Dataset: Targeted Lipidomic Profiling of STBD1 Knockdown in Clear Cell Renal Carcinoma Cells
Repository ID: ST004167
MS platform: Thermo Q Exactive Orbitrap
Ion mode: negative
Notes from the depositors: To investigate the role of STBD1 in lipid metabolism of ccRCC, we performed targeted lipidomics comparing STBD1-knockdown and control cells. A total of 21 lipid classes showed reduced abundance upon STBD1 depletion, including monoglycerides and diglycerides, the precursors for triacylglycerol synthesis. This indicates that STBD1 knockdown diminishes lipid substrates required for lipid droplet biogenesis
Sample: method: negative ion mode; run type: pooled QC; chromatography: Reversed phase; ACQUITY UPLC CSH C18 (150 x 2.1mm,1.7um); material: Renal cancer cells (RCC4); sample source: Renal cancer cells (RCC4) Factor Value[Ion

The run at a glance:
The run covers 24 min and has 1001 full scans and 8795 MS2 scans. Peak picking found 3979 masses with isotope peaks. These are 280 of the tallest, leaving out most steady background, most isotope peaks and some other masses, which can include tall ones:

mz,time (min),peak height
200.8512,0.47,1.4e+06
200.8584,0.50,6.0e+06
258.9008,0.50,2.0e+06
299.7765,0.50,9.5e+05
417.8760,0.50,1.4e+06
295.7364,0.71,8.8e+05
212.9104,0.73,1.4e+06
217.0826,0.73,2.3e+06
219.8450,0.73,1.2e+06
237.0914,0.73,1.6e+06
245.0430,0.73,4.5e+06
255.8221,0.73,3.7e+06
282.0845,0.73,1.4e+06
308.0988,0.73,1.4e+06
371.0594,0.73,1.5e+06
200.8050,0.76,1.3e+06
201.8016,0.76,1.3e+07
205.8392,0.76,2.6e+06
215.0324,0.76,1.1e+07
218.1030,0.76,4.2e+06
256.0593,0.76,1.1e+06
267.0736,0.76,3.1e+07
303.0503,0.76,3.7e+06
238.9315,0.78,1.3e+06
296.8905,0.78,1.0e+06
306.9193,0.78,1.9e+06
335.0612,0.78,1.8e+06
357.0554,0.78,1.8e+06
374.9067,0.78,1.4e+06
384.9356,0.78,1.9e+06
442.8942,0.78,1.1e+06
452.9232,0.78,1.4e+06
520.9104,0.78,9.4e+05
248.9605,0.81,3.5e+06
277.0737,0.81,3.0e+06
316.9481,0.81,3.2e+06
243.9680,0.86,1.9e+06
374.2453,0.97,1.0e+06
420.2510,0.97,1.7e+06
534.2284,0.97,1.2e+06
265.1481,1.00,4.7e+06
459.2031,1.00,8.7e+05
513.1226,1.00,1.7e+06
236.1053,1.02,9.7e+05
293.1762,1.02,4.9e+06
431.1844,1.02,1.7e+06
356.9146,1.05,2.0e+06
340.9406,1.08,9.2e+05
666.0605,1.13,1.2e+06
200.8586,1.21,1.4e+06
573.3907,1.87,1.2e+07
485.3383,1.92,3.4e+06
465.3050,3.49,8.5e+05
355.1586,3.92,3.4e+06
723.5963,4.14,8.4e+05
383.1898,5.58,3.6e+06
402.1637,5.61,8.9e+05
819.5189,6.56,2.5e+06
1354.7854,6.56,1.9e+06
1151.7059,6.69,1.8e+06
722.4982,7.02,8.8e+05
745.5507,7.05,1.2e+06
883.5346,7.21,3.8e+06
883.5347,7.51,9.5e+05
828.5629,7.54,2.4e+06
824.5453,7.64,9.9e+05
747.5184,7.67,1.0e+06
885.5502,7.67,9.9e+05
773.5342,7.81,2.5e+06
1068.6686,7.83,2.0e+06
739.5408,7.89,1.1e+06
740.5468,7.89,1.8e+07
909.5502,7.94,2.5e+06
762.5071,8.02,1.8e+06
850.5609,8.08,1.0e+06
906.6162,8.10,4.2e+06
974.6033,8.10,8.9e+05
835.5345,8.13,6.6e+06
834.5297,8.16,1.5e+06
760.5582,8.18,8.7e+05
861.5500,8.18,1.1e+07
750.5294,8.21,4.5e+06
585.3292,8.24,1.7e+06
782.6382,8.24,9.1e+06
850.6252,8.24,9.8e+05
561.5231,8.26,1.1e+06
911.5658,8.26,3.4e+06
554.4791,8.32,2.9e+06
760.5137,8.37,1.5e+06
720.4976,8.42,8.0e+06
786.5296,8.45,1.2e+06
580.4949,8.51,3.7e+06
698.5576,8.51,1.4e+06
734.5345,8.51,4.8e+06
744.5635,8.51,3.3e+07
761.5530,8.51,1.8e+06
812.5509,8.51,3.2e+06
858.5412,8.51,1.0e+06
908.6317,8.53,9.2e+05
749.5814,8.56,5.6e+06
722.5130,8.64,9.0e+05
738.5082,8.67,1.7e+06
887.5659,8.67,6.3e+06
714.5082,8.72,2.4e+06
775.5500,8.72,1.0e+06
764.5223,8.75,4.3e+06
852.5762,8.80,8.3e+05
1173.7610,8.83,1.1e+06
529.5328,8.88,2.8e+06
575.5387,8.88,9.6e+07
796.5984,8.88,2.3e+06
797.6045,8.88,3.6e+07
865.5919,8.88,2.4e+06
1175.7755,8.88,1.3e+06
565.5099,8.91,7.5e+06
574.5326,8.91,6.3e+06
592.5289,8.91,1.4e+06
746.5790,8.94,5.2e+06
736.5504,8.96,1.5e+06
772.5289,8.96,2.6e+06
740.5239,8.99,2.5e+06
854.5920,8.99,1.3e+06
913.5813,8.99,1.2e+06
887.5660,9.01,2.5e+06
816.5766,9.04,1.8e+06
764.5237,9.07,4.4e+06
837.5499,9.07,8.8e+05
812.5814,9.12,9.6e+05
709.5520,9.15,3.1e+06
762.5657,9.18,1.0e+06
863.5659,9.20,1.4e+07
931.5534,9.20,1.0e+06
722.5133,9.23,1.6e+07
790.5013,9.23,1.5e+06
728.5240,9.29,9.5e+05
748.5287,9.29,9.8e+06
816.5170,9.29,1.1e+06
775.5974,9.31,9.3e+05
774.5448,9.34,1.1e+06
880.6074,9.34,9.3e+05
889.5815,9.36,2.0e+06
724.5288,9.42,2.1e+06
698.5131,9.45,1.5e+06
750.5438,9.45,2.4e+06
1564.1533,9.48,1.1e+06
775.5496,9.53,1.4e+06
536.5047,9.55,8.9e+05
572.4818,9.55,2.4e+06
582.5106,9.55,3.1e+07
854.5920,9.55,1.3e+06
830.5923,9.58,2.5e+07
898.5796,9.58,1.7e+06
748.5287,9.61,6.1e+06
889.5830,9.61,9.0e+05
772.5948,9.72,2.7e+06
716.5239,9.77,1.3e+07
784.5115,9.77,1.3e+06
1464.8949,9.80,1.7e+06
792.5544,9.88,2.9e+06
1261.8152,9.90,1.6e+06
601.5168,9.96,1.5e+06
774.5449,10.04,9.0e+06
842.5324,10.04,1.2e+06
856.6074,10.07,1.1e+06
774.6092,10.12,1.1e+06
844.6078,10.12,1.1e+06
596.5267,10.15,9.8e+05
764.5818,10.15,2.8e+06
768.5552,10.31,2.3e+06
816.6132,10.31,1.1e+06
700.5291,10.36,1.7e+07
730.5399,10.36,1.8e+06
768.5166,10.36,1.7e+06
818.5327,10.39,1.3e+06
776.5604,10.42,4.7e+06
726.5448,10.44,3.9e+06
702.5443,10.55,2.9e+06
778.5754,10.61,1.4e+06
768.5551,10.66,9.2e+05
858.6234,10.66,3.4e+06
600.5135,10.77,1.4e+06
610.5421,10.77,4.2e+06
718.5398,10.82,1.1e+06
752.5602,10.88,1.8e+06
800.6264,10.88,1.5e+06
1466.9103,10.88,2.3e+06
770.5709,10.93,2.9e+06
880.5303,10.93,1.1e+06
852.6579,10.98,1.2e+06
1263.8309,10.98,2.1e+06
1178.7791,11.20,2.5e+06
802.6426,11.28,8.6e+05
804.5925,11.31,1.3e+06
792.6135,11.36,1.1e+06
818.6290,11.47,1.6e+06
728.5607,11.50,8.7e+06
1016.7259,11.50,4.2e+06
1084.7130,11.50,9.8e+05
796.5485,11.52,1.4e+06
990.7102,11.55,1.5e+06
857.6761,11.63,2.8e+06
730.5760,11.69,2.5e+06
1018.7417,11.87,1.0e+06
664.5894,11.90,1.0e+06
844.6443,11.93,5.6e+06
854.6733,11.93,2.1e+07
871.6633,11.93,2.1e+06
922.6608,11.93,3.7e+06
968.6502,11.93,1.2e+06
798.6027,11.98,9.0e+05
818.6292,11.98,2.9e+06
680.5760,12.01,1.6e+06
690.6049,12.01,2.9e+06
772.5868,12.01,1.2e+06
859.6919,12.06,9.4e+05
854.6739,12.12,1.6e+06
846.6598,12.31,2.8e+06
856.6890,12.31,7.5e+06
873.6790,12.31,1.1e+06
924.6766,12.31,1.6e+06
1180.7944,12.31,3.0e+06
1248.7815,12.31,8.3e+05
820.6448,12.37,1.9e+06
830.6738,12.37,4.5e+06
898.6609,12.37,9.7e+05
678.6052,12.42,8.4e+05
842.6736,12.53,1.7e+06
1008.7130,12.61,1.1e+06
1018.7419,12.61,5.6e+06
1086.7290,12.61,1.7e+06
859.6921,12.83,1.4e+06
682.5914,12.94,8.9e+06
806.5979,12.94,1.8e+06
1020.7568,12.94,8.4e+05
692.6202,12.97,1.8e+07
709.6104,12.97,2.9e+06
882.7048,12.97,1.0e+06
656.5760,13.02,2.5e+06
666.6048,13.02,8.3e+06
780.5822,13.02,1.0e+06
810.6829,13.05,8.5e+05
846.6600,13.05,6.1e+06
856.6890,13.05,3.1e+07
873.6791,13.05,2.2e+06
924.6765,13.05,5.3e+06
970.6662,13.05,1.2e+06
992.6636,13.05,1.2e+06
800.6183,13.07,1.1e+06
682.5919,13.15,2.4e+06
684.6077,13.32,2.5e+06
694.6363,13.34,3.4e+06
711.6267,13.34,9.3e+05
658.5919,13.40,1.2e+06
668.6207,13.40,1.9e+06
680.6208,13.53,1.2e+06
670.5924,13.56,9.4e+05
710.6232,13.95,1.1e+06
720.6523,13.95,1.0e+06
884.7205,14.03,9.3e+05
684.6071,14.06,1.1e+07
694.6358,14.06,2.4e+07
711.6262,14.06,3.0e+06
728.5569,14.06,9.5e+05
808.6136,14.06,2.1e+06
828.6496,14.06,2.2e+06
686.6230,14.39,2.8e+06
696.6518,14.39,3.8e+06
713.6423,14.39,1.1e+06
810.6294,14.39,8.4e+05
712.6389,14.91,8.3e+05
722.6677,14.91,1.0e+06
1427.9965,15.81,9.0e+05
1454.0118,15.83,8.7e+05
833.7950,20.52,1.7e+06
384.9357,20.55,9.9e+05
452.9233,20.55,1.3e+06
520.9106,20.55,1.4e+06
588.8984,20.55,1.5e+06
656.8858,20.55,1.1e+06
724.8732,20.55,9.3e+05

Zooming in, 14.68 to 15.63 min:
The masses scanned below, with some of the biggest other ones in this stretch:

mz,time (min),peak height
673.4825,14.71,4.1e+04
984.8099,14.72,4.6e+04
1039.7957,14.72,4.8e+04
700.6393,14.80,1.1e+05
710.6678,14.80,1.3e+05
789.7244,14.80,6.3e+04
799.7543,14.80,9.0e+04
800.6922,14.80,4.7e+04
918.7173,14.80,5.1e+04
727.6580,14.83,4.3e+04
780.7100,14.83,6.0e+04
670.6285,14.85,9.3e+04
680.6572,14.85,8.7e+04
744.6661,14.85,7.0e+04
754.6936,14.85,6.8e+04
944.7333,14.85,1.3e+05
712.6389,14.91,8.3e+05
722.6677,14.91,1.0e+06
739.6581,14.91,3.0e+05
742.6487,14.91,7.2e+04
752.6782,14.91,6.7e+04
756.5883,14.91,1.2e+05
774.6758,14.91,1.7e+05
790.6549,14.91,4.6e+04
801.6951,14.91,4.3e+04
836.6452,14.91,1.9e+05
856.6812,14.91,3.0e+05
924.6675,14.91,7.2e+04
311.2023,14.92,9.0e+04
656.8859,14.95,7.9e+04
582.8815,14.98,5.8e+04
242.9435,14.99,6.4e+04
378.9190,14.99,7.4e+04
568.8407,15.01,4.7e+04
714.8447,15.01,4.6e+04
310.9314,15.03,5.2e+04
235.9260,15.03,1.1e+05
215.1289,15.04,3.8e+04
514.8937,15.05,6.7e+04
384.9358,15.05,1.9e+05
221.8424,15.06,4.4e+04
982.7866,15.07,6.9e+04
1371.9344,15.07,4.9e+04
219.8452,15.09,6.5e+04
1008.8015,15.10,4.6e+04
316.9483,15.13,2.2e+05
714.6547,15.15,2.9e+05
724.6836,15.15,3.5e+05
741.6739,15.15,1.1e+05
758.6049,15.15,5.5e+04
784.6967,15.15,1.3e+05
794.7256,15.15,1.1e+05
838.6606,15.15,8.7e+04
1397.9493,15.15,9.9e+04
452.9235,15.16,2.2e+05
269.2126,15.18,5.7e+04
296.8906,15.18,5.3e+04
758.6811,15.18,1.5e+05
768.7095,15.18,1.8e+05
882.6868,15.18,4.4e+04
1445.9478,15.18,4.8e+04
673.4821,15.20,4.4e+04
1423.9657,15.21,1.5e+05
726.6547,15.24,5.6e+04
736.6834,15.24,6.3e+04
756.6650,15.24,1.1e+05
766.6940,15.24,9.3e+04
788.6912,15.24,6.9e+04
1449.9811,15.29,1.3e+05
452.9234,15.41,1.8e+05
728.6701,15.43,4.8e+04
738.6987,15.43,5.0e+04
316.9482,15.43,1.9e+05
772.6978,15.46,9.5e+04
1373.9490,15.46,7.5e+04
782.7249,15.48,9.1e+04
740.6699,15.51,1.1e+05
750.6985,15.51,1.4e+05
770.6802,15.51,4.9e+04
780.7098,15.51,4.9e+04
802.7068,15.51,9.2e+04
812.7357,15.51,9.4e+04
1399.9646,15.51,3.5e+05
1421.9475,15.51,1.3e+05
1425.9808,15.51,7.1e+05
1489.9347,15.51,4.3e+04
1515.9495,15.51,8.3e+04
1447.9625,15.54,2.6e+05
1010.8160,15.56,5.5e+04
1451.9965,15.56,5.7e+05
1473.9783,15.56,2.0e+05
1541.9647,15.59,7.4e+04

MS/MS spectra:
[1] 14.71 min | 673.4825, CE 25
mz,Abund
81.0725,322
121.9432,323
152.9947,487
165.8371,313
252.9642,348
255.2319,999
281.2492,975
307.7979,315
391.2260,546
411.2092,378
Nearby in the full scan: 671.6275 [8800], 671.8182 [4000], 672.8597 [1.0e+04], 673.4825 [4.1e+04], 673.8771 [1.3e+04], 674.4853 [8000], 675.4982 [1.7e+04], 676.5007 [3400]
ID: PA 16:0_18:1, C37H71O8P, [M-H]-; phosphatidic acid by its class-specific fragments. Chain lengths come from the fragments; sn-positions and double-bond positions are open.
Peak formulas, by exact mass:
391.2260: C19H36O6P-
281.2492: C18H33O2-
255.2319: C16H31O2-

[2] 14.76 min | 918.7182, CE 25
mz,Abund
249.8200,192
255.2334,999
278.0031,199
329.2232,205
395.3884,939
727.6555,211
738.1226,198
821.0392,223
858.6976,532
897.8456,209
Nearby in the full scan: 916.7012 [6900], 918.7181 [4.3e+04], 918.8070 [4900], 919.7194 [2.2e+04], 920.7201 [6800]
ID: The fragments point to phosphatidylcholine: PC 16:0_26:0, C50H100NO8P, [M+HCOO]-. Branching and the place of the chain on the backbone are not determined.
Peak formulas, by exact mass:
858.6976: C49H97NO8P- (C2H4O2 lost)
395.3884: C26H51O2-
255.2334: C16H31O2-

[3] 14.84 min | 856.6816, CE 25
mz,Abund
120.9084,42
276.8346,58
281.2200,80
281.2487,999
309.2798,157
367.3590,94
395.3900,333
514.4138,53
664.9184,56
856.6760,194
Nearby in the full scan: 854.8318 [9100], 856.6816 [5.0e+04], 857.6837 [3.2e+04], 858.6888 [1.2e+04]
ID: [M-H]- of PE 44:1, C49H96NO8P.
Peak formulas, by exact mass:
856.6760: C49H95NO8P- (precursor)
395.3900: C26H51O2-
367.3590: C24H47O2-
309.2798: C20H37O2-
281.2487: C18H33O2-

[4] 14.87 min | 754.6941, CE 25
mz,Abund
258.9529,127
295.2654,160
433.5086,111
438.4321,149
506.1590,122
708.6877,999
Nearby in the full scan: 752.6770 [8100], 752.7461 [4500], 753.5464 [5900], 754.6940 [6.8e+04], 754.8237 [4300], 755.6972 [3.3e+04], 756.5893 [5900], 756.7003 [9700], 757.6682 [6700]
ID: The ion is C46H92NO6-. Likely class: Sphingolipids.
Peak formulas, by exact mass:
708.6877: C45H90NO4- (CH2O2 lost)
438.4321: C28H56NO2-

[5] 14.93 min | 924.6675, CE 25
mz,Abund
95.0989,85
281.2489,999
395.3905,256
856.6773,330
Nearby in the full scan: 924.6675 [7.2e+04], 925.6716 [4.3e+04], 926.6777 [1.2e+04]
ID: Comes out with scan 3, and together they fit one molecule, C49H96NO8P, as [M-H]- there and [M-H+HCOONa]- here. The ion is then C50H96NNaO10P-.
Peak formulas, by exact mass:
395.3905: C26H51O2-
281.2489: C18H33O2-

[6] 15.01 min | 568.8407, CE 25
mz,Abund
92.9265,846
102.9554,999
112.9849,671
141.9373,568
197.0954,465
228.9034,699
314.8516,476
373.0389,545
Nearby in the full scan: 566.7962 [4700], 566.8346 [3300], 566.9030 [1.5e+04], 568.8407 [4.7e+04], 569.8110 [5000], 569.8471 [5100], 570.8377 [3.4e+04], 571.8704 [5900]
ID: Reads as inorganic or metal-containing ion.

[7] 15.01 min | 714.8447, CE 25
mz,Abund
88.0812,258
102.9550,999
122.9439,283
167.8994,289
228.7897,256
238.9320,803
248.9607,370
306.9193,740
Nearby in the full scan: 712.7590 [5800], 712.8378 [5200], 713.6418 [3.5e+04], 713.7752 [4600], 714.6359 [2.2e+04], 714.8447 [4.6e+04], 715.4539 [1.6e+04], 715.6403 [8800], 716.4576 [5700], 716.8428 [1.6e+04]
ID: Probably not a sample metabolite as such: salt cluster ion, C10H10O20ClNa10-.

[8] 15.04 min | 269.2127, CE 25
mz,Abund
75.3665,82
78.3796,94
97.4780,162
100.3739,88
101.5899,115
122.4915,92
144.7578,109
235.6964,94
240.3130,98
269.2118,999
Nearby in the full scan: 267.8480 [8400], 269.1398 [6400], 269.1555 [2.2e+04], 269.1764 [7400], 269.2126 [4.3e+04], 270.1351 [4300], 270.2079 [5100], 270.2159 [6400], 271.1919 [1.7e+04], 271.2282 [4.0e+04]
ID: The ion is C16H29O3-. This scan alone may not settle the call.

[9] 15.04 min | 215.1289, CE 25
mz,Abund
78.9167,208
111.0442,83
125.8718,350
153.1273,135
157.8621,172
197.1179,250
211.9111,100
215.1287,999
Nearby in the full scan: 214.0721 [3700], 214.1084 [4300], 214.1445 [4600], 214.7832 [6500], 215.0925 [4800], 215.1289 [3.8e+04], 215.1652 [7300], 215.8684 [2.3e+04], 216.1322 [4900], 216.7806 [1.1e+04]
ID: The ion is C11H19O4-. This scan alone may not settle the call.

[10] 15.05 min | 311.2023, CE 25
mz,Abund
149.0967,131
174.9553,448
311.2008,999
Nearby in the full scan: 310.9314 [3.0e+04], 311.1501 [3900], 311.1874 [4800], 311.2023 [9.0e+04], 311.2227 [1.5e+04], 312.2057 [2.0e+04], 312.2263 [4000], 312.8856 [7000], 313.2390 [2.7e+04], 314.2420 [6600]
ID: C21H27O2-; most likely C21H28O2 as [M-H]-. No structure assigned.

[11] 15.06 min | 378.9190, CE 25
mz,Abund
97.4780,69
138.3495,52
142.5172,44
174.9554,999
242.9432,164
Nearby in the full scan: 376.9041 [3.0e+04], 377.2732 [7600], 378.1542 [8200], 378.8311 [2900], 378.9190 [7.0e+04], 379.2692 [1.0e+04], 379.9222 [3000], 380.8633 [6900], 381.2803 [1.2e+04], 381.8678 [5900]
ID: Reads as inorganic or metal-containing ion.

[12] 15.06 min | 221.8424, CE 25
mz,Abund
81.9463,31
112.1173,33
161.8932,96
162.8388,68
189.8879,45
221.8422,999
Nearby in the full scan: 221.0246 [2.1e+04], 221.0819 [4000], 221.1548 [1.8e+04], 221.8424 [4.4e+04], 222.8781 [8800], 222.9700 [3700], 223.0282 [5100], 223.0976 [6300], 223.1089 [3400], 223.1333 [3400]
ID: Reads as inorganic or metal-containing ion.

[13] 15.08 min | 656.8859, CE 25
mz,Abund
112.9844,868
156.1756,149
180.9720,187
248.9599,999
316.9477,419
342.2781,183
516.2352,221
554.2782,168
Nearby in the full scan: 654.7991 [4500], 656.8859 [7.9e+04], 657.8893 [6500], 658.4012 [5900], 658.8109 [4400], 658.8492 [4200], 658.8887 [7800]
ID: Reads as inorganic or metal-containing ion.

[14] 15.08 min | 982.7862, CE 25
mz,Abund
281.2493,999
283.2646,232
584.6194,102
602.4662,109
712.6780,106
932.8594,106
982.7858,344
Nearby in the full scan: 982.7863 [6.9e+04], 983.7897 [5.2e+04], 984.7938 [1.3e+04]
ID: C57H109NO9P-; most likely C57H110NO9P as [M-H]-. No structure assigned. This scan alone may not settle the call.
Peak formulas, by exact mass:
982.7858: C57H109NO9P- (precursor)
283.2646: C18H35O2-
281.2493: C18H33O2-

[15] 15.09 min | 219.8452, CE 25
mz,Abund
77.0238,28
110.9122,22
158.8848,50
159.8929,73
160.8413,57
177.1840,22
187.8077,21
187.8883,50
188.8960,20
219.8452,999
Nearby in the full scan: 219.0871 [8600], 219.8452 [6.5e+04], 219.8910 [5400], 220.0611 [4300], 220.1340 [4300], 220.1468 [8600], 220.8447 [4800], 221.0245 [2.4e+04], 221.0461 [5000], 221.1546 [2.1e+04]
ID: Reads as inorganic or metal-containing ion.

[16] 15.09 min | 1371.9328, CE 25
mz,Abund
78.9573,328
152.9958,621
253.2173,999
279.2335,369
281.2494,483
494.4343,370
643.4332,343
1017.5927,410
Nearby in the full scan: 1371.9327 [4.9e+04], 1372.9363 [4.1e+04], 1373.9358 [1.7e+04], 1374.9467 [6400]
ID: Tentative composition C75H137O17P2-.
Peak formulas, by exact mass:
281.2494: C18H33O2-
279.2335: C18H31O2-
253.2173: C16H29O2-
152.9958: C3H6O5P-

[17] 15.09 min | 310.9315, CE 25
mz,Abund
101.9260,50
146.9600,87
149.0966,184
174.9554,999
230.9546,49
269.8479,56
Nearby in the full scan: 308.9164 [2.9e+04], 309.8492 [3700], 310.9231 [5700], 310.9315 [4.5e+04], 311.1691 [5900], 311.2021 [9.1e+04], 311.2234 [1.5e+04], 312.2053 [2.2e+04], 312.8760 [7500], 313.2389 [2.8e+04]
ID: Reads as inorganic or metal-containing ion. The spectrum may be mixed.

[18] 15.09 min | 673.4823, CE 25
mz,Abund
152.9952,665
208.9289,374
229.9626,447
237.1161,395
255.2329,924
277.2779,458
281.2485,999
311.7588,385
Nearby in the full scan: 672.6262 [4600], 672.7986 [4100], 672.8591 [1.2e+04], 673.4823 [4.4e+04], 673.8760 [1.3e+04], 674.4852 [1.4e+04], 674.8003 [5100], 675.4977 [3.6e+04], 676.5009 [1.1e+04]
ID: Fragments are those of a phosphatidic acid. Mass fits PA 16:0_18:1, C37H71O8P, as [M-H]-. Double-bond positions are not determined.
Peak formulas, by exact mass:
281.2485: C18H33O2-
255.2329: C16H31O2-
152.9952: C3H6O5P-

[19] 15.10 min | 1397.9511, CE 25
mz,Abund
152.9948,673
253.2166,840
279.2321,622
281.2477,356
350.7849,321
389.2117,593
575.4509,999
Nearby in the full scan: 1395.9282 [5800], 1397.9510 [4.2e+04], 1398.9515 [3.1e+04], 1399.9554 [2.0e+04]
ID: Tentative composition C77H139O17P2-.
Peak formulas, by exact mass:
389.2117: C26H29O3-
281.2477: C18H33O2-
279.2321: C18H31O2-
253.2166: C16H29O2-

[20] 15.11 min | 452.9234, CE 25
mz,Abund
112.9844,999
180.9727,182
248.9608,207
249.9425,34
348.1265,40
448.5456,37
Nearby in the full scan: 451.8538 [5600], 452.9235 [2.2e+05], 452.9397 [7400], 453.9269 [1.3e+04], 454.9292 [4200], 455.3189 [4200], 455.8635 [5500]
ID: Reads as inorganic or metal-containing ion.

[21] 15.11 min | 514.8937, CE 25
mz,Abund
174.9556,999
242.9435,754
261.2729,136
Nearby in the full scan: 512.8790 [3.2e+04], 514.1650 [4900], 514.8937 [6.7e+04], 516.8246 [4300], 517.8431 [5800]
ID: Reads as inorganic or metal-containing ion. This scan alone may not settle the call.

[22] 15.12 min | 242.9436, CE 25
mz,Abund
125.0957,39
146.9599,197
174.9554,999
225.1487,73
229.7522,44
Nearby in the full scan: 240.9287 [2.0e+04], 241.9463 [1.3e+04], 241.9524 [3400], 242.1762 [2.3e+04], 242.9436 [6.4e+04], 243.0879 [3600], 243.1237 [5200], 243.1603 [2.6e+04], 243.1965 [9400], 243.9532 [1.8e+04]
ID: Reads as inorganic or metal-containing ion.

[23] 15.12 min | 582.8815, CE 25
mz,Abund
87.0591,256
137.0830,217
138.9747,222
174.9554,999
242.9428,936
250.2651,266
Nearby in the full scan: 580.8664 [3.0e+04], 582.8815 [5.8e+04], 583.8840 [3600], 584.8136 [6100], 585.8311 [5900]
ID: Reads as inorganic or metal-containing ion.

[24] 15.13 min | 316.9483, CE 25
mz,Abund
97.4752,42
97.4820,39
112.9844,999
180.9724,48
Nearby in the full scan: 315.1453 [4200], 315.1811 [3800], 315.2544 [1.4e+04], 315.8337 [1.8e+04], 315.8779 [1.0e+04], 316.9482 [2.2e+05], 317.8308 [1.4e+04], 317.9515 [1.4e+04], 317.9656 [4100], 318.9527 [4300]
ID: Probably not a sample metabolite as such: salt cluster ion, C5HO6F6Na2-.

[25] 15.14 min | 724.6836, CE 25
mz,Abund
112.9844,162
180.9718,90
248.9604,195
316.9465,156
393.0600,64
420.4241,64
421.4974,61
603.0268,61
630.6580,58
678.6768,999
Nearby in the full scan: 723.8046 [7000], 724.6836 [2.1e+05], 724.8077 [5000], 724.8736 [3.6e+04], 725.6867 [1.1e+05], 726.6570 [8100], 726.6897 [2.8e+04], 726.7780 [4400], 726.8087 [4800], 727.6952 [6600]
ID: Tentative composition C45H90NO5-. Likely class: Sphingolipids.
Peak formulas, by exact mass:
678.6768: C44H88NO3- (CH2O2 lost)

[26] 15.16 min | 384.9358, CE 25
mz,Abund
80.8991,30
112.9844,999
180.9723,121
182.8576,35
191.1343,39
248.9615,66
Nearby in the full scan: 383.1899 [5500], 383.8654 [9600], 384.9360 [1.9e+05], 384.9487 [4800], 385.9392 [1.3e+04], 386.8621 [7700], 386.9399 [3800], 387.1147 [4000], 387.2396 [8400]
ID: Probably not a sample metabolite as such: salt cluster ion, C6O6F9Na2-.

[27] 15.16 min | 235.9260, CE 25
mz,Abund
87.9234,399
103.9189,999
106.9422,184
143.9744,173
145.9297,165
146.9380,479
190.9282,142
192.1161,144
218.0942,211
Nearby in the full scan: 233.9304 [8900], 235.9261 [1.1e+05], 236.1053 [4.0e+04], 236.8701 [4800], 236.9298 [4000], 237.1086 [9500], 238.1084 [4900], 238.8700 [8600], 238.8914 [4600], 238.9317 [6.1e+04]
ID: Reads as inorganic or metal-containing ion.

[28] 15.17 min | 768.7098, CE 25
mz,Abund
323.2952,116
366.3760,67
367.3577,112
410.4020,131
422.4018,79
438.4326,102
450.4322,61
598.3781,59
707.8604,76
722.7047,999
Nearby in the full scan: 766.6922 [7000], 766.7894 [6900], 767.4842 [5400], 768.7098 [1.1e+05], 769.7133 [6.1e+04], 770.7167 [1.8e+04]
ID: The ion is C47H94NO6-. Likely class: Sphingolipids.
Peak formulas, by exact mass:
722.7047: C46H92NO4- (CH2O2 lost)
450.4322: C29H56NO2-
438.4326: C28H56NO2-
367.3577: C24H47O2-
323.2952: C21H39O2-

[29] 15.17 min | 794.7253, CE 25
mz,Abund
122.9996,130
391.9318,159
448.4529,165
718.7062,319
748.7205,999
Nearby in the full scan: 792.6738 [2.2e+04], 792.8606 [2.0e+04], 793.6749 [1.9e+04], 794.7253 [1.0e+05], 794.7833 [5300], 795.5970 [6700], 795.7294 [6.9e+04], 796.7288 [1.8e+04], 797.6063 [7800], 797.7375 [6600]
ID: The ion is C49H96NO6-.
Peak formulas, by exact mass:
748.7205: C48H94NO4- (CH2O2 lost)
718.7062: C47H92NO3- (C2H4O3 lost)
448.4529: C30H58NO-

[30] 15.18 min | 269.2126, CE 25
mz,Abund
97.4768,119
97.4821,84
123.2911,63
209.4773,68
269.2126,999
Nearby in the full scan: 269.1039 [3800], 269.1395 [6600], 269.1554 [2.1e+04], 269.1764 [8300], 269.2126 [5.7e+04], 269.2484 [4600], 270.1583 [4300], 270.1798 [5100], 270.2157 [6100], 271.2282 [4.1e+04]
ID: The ion is C16H29O3-. This scan alone may not settle the call.

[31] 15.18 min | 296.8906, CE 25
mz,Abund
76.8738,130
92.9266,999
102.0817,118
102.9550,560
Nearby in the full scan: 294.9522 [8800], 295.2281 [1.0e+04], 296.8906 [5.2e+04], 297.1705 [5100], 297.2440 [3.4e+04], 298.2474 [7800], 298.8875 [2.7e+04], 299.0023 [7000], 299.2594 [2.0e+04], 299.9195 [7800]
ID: Reads as inorganic or metal-containing ion.

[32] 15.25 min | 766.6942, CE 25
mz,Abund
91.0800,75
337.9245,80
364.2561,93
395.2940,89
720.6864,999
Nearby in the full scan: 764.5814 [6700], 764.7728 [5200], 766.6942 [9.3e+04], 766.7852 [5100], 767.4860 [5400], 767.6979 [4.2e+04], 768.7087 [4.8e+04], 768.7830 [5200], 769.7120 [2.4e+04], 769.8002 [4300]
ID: The ion is C47H92NO6-.
Peak formulas, by exact mass:
720.6864: C46H90NO4- (CH2O2 lost)

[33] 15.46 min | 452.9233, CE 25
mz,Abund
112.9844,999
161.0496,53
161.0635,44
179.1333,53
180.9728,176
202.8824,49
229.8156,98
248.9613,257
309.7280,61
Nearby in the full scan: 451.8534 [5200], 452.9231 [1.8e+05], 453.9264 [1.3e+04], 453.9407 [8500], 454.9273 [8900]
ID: Reads as inorganic or metal-containing ion.

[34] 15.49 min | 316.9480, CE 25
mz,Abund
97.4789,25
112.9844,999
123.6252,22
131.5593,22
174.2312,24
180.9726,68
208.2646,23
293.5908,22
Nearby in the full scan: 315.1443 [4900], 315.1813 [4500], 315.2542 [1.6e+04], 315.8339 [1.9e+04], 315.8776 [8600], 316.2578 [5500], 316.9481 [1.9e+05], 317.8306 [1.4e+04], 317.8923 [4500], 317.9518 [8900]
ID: Reads as inorganic or metal-containing ion. This scan alone may not settle the call.

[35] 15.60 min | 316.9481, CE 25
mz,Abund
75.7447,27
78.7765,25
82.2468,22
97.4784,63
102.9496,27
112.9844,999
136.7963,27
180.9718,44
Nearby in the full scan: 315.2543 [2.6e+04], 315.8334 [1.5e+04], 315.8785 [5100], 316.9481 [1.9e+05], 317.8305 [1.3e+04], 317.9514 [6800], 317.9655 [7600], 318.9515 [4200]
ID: Reads as inorganic or metal-containing ion. This scan alone may not settle the call.

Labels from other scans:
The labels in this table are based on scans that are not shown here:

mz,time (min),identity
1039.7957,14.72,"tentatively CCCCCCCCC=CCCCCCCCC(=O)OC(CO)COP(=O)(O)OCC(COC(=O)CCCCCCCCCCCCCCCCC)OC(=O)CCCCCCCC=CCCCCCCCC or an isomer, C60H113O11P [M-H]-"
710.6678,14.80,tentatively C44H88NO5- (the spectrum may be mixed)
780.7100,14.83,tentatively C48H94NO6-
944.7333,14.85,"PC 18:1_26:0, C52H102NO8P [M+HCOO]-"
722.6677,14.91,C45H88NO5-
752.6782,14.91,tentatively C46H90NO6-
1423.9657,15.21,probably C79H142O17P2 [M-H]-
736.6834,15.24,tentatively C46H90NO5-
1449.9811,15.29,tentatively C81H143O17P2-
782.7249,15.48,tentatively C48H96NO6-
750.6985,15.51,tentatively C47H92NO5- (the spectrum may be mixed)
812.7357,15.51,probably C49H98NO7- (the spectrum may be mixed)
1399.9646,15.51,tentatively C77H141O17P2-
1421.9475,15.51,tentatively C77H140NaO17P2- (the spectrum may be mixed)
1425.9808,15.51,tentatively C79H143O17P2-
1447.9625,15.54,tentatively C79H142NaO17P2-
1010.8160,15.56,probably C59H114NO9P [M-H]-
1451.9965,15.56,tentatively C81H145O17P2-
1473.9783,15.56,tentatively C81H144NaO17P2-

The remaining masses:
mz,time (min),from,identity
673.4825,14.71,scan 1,"PA 16:0_18:1, C37H71O8P [M-H]-"
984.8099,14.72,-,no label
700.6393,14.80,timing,probably [M+Cl]- of the molecule that gives 710.6678 (tentatively C43H87NO3)
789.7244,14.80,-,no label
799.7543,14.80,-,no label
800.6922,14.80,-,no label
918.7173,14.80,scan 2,"PC 16:0_26:0, C50H100NO8P [M+HCOO]-"
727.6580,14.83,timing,probably [M+NO3]- of the molecule that gives 710.6678 (tentatively C43H87NO3)
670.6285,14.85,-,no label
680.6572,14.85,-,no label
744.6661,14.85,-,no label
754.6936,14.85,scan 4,C46H92NO6-
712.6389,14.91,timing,probably [M+Cl]- of the molecule that gives 722.6677 (C44H87NO3)
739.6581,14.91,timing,probably [M+NO3]- of the molecule that gives 722.6677 (C44H87NO3)
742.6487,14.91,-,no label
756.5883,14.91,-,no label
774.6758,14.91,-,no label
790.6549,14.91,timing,probably [M+HCOO+HCOONa]- of the molecule that gives 722.6677 (C44H87NO3)
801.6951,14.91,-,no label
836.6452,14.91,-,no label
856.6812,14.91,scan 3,"PE 44:1, C49H96NO8P [M-H]-"
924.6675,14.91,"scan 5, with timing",probably [M-H+HCOONa]- of the molecule that gives 856.6812 (PE 44:1)
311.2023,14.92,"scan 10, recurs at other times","probably C21H28O2 [M-H]- (perhaps background, or a peak's tail)"
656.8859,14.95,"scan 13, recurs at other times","probably an inorganic or metal-containing ion (perhaps background, or a peak's tail)"
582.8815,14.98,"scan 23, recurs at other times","probably an inorganic or metal-containing ion (perhaps background, or a peak's tail)"
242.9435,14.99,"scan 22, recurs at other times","probably an inorganic or metal-containing ion (perhaps background, or a peak's tail)"
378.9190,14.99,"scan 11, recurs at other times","probably an inorganic or metal-containing ion (perhaps background, or a peak's tail)"
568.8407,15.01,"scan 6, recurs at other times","probably an inorganic or metal-containing ion (perhaps background, or a peak's tail)"
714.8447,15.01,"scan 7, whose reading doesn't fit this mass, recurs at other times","no label (perhaps background, or a peak's tail)"
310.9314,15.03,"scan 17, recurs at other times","probably an inorganic or metal-containing ion (perhaps background, or a peak's tail)"
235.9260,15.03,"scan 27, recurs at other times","probably an inorganic or metal-containing ion (perhaps background, or a peak's tail)"
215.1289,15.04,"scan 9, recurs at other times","probably C11H19O4- (perhaps background, or a peak's tail)"
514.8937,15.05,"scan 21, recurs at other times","probably an inorganic or metal-containing ion (perhaps background, or a peak's tail)"
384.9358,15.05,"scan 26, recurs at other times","probably a salt cluster ion (perhaps background, or a peak's tail)"
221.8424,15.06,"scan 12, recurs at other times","probably an inorganic or metal-containing ion (perhaps background, or a peak's tail)"
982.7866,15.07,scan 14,probably C57H110NO9P [M-H]-
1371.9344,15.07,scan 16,tentatively C75H137O17P2-
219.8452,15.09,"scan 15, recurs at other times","probably an inorganic or metal-containing ion (perhaps background, or a peak's tail)"
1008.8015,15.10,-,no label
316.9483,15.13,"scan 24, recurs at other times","probably a salt cluster ion (perhaps background, or a peak's tail)"
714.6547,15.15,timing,probably [M+Cl]- of the molecule that gives 724.6836 (tentatively C44H89NO3)
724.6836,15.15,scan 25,"tentatively C45H90NO5-, which with 714.6547 and 741.6739 fits [M+HCOO]- of C44H89NO3"
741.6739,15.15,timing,probably [M+NO3]- of the molecule that gives 724.6836 (tentatively C44H89NO3)
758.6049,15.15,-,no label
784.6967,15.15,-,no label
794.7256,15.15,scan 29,C49H96NO6-
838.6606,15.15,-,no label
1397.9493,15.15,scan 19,tentatively C77H139O17P2-
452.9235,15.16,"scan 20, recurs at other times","probably an inorganic or metal-containing ion (perhaps background, or a peak's tail)"
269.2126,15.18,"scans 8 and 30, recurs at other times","probably C16H29O3- (perhaps background, or a peak's tail)"
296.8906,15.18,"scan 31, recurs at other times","probably an inorganic or metal-containing ion (perhaps background, or a peak's tail)"
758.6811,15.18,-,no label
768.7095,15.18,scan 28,C47H94NO6-
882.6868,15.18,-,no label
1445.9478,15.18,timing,probably [M+Na-2H]- of the molecule that gives 1423.9657 (C79H142O17P2)
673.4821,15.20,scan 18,"PA 16:0_18:1, C37H71O8P [M-H]-"
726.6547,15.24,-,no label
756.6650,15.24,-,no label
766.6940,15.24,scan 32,C47H92NO6-
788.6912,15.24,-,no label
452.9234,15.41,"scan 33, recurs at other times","probably an inorganic or metal-containing ion (perhaps background, or a peak's tail)"
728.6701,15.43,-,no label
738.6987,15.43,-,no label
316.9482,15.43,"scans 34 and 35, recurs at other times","probably an inorganic or metal-containing ion (perhaps background, or a peak's tail)"
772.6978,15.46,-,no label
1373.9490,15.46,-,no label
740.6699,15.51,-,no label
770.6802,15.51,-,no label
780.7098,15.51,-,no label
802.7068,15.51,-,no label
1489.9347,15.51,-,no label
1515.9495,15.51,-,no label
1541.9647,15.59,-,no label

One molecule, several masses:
- At 14.80 min, 3 masses probably come from one molecule, C43H87NO3: 710.6678 [M+HCOO]-, 700.6393 [M+Cl]- and 727.6580 [M+NO3]-.
- At 14.91 min, 2 masses probably come from one molecule, PE 44:1 (C49H96NO8P): 856.6812 [M-H]- and 924.6675 [M-H+HCOONa]-.
- At 14.91 min, 4 masses probably come from one molecule, C44H87NO3: 722.6677 [M+HCOO]-, 712.6389 [M+Cl]-, 739.6581 [M+NO3]- and 790.6549 [M+HCOO+HCOONa]-.
- At 15.15 min, 3 masses probably come from one molecule, C44H89NO3: 724.6836 [M+HCOO]-, 714.6547 [M+Cl]- and 741.6739 [M+NO3]-.
- At 15.21 min, 2 masses probably come from one molecule, C79H142O17P2: 1423.9657 [M-H]- and 1445.9478 [M+Na-2H]-.